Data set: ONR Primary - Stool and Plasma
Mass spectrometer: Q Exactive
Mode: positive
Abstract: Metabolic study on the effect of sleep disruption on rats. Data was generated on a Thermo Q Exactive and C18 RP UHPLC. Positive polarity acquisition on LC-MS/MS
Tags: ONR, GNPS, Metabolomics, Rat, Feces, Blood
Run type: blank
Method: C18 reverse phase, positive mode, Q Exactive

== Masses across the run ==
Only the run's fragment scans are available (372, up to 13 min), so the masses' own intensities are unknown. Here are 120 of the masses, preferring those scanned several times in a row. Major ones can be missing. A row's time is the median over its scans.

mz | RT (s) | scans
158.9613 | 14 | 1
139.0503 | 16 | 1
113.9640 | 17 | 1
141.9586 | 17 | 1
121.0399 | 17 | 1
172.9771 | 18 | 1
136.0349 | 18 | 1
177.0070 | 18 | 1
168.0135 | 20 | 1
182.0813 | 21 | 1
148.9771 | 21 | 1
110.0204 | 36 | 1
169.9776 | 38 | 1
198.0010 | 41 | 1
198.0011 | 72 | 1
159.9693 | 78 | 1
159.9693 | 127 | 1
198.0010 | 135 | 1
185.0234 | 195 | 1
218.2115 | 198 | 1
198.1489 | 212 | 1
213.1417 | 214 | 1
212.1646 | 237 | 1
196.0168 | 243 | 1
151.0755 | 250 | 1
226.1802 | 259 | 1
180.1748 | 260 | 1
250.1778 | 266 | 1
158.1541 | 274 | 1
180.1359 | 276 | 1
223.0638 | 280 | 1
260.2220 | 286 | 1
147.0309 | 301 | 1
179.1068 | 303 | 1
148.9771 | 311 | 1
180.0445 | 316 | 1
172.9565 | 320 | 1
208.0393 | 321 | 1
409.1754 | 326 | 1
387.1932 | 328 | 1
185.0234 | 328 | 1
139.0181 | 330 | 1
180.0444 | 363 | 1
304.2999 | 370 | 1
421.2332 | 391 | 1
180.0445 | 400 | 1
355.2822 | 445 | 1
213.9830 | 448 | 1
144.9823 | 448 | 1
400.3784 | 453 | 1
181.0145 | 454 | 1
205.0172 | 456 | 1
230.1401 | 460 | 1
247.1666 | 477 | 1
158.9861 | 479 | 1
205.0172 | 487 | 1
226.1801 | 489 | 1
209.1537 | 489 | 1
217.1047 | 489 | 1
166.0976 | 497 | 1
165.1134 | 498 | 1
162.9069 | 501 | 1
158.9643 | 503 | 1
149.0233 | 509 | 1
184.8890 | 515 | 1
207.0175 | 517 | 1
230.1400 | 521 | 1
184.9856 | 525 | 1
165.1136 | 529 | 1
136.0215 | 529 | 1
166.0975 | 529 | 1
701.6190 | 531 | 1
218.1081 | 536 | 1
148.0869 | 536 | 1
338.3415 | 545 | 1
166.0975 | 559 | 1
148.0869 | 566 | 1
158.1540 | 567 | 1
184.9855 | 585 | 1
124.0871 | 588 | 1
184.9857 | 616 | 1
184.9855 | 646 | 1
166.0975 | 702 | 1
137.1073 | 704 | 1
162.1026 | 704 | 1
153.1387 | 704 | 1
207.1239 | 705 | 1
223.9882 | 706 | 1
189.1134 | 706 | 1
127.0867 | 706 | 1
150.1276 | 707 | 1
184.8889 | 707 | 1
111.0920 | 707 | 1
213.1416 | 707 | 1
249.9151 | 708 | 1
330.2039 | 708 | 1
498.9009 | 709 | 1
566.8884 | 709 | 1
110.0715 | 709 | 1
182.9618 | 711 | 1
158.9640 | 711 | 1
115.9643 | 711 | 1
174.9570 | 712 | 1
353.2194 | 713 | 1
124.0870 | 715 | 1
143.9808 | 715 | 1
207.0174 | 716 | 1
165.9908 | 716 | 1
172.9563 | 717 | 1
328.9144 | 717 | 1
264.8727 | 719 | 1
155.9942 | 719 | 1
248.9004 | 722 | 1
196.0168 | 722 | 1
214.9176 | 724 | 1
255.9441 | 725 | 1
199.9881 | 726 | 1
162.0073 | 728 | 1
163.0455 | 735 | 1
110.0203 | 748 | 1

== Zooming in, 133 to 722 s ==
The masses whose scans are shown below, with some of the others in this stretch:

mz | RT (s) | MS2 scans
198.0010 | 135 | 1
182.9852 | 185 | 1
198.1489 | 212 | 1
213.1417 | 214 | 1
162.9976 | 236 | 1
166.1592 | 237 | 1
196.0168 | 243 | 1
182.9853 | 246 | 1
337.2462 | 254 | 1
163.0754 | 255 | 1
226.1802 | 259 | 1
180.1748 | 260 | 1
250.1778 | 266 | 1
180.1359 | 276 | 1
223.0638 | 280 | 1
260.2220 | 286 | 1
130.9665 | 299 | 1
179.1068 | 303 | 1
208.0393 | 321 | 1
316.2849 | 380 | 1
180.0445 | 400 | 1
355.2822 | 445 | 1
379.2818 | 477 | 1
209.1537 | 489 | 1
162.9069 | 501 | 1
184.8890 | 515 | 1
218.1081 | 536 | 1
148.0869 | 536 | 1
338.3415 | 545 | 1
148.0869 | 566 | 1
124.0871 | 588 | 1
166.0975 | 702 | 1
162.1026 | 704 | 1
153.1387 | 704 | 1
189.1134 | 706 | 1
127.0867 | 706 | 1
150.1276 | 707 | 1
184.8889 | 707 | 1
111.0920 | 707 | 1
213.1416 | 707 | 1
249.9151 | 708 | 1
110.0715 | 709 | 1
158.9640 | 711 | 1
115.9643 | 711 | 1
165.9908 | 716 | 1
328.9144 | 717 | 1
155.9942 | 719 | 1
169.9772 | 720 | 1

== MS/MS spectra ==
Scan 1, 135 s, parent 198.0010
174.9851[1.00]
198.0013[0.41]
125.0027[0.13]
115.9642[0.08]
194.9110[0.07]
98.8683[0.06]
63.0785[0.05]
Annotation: Likely inorganic or metal-containing ion. Estimated probability 0.80.

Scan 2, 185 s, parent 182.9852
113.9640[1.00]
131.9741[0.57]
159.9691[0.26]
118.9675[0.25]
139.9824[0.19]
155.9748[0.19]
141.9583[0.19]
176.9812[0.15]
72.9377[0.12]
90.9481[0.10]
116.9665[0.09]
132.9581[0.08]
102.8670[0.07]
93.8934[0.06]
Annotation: Likely inorganic or metal-containing ion. Estimated probability 0.80.

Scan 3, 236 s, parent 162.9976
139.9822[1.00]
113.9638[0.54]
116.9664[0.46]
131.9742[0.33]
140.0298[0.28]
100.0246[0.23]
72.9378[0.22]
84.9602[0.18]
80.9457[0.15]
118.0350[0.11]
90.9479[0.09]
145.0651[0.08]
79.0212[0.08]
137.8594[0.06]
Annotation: Likely inorganic or metal-containing ion. Estimated probability 0.80.

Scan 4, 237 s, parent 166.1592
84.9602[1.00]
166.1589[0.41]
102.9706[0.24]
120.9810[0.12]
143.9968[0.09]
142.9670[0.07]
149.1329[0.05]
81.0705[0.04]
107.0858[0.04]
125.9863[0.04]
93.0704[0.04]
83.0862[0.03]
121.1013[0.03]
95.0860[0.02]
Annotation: Ion formula C11H20N+; adduct and structure open. May be an in-source fragment. Much of the strong signal is not assigned to this ion.

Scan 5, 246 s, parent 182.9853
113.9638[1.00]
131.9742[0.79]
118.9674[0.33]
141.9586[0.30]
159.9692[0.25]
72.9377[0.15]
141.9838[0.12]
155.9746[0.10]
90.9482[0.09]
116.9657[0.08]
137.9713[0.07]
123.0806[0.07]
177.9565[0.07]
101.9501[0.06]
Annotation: Likely inorganic or metal-containing ion. Estimated probability 0.80.

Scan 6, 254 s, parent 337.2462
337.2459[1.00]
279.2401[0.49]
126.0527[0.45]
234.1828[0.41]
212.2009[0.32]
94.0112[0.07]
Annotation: [M+Na]+ of C17H34N2O3, probably 2-[3-(decanoylamino)propyl-dimethylazaniumyl]acetate, CCCCCCCCCC(=O)NCCC[N+](C)(C)CC(=O)[O-]. Estimated probability 0.72.
Candidates for C17H34N2O3 [M+Na]+, with the chance of each:
  2-[3-(decanoylamino)propyl-dimethylazaniumyl]acetate, CCCCCCCCCC(=O)NCCC[N+](C)(C)CC(=O)[O-], p=72%
  none of these, p=28%
Peaks:
  126.0527 C4H9NNaO2+
  212.2009 C13H26NO+ (*CCCNC(=O)CCCCCCCCC)
  234.1828 C13H25NNaO+
  279.2401 C15H32N2NaO+ (*[N+](C)(C)CCCNC(=O)CCCCCCCCC)
  337.2459 precursor

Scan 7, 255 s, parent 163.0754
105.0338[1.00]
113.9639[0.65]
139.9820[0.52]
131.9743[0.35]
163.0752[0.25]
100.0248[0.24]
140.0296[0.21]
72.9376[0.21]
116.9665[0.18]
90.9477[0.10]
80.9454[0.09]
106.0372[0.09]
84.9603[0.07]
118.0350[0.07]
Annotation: Ion formula C10H11O2+; adduct and structure open. Much of the strong signal is not assigned to this ion.

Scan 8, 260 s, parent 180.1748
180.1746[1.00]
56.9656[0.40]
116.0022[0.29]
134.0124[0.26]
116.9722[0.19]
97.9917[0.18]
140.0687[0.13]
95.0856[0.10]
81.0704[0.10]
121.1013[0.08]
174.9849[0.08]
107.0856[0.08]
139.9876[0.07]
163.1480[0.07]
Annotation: Ion formula C12H22N+; adduct and structure open. This scan alone may not settle the call. Much of the strong signal is not assigned to this ion.

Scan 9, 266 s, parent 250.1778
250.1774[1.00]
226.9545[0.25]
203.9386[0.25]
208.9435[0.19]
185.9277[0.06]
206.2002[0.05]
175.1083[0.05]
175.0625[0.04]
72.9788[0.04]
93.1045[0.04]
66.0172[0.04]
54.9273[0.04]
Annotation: Likely inorganic or metal-containing ion. Estimated probability 0.80.

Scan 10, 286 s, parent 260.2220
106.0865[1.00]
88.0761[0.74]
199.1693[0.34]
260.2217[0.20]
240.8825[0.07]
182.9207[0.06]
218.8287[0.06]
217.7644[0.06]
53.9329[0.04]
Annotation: [M+H]+ of C14H29NO3, probably N,N-bis(2-hydroxyethyl)decanamide, CCCCCCCCCC(=O)N(CCO)CCO. Estimated probability 0.76. Likely class: Fatty Acyls.
Candidates for C14H29NO3 [M+H]+, with the chance of each:
  N,N-bis(2-hydroxyethyl)decanamide, CCCCCCCCCC(=O)N(CCO)CCO, p=76%
  none of these, p=24%
Peaks:
  88.0761 C4H10NO+
  106.0865 C4H12NO2+ (*N(CCO)CCO)
  199.1693 C12H23O2+
  260.2217 precursor

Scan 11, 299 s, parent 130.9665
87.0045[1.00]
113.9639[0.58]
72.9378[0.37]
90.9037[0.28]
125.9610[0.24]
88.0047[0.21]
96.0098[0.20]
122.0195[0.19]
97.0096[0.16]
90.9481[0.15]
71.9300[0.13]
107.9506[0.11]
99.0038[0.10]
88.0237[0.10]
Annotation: Probably not a sample metabolite as such: iron adduct ion, FeC2H5NO2+. Estimated probability 0.97.

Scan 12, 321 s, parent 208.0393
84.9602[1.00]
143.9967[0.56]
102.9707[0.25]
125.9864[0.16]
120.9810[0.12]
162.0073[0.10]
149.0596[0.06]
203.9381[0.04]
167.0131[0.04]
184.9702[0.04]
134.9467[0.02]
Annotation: Probably not a sample metabolite as such: calcium adduct ion, CaC7H10N3O2+. Estimated probability 0.80.

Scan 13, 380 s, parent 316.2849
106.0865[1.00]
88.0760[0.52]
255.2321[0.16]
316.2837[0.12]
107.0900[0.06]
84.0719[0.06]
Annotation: Tentatively N,N-bis(2-hydroxyethyl)tetradecanamide, CCCCCCCCCCCCCC(=O)N(CCO)CCO or a related isomer (C18H37NO3, [M+H]+). Estimated probability 0.63.
Peaks:
  88.0760 C4H10NO+
  106.0865 C4H12NO2+
  255.2321 C16H31O2+
  316.2837 precursor

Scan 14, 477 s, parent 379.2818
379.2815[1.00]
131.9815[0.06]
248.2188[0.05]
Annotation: Ion formula C21H40NaO4+; adduct and structure open. Another ion of the same compound would help confirm this.

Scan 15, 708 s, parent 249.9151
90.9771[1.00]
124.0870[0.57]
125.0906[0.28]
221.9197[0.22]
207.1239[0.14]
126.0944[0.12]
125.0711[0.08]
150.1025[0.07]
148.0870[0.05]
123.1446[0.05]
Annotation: Likely inorganic or metal-containing ion. This scan alone may not settle the call. Estimated probability 0.78.

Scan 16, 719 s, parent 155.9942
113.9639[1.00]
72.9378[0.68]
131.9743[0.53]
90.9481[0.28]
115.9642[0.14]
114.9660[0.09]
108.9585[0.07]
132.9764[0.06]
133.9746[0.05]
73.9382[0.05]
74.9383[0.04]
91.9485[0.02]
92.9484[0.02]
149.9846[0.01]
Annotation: Likely inorganic or metal-containing ion. Estimated probability 0.80.

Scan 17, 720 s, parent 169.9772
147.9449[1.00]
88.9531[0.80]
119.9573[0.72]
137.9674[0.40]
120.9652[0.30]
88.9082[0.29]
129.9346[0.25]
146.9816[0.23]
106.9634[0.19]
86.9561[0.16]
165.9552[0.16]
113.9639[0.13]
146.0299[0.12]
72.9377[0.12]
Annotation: Likely inorganic or metal-containing ion. Estimated probability 0.80.

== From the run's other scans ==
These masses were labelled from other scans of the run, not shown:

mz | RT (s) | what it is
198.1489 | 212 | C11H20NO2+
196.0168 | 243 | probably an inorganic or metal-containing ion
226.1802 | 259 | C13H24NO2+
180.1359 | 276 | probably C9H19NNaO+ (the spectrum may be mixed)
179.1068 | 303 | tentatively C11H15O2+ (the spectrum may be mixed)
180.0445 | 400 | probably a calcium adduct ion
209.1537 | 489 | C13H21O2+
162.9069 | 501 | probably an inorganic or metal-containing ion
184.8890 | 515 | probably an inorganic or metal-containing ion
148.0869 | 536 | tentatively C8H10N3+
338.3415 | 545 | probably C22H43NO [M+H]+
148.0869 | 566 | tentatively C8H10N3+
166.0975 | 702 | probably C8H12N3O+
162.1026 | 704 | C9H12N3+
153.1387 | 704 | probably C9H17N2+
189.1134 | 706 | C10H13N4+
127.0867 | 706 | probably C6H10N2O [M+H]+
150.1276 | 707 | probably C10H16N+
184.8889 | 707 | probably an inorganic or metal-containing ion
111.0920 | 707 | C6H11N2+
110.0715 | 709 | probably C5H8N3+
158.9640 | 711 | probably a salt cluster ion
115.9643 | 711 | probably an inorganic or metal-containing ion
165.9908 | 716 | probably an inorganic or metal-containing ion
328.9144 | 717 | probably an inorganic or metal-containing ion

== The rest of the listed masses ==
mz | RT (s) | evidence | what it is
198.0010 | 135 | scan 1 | probably an inorganic or metal-containing ion
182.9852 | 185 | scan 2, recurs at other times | probably an inorganic or metal-containing ion (perhaps background, or a peak's tail)
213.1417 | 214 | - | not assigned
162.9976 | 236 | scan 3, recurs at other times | probably an inorganic or metal-containing ion (perhaps background, or a peak's tail)
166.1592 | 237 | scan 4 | probably C11H20N+ (the spectrum may be mixed)
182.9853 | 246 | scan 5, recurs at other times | probably an inorganic or metal-containing ion (perhaps background, or a peak's tail)
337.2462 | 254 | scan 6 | likely 2-[3-(decanoylamino)propyl-dimethylazaniumyl]acetate, C17H34N2O3 [M+Na]+, usually a lab contaminant
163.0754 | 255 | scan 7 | probably C10H11O2+ (the spectrum may be mixed)
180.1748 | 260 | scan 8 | probably C12H22N+ (the spectrum may be mixed)
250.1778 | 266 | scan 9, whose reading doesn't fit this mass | not assigned
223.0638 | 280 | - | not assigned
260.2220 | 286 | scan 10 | likely N,N-bis(2-hydroxyethyl)decanamide, C14H29NO3 [M+H]+, usually a lab contaminant
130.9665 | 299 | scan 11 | probably an iron adduct ion
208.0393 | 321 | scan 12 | probably a calcium adduct ion
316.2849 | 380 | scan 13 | tentatively N,N-bis(2-hydroxyethyl)tetradecanamide or an isomer, C18H37NO3 [M+H]+, usually a lab contaminant
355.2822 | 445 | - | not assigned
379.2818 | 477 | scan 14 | probably C21H40NaO4+
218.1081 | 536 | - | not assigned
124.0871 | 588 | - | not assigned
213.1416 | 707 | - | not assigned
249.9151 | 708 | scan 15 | probably an inorganic or metal-containing ion
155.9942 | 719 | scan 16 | probably an inorganic or metal-containing ion
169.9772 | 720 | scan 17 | probably an inorganic or metal-containing ion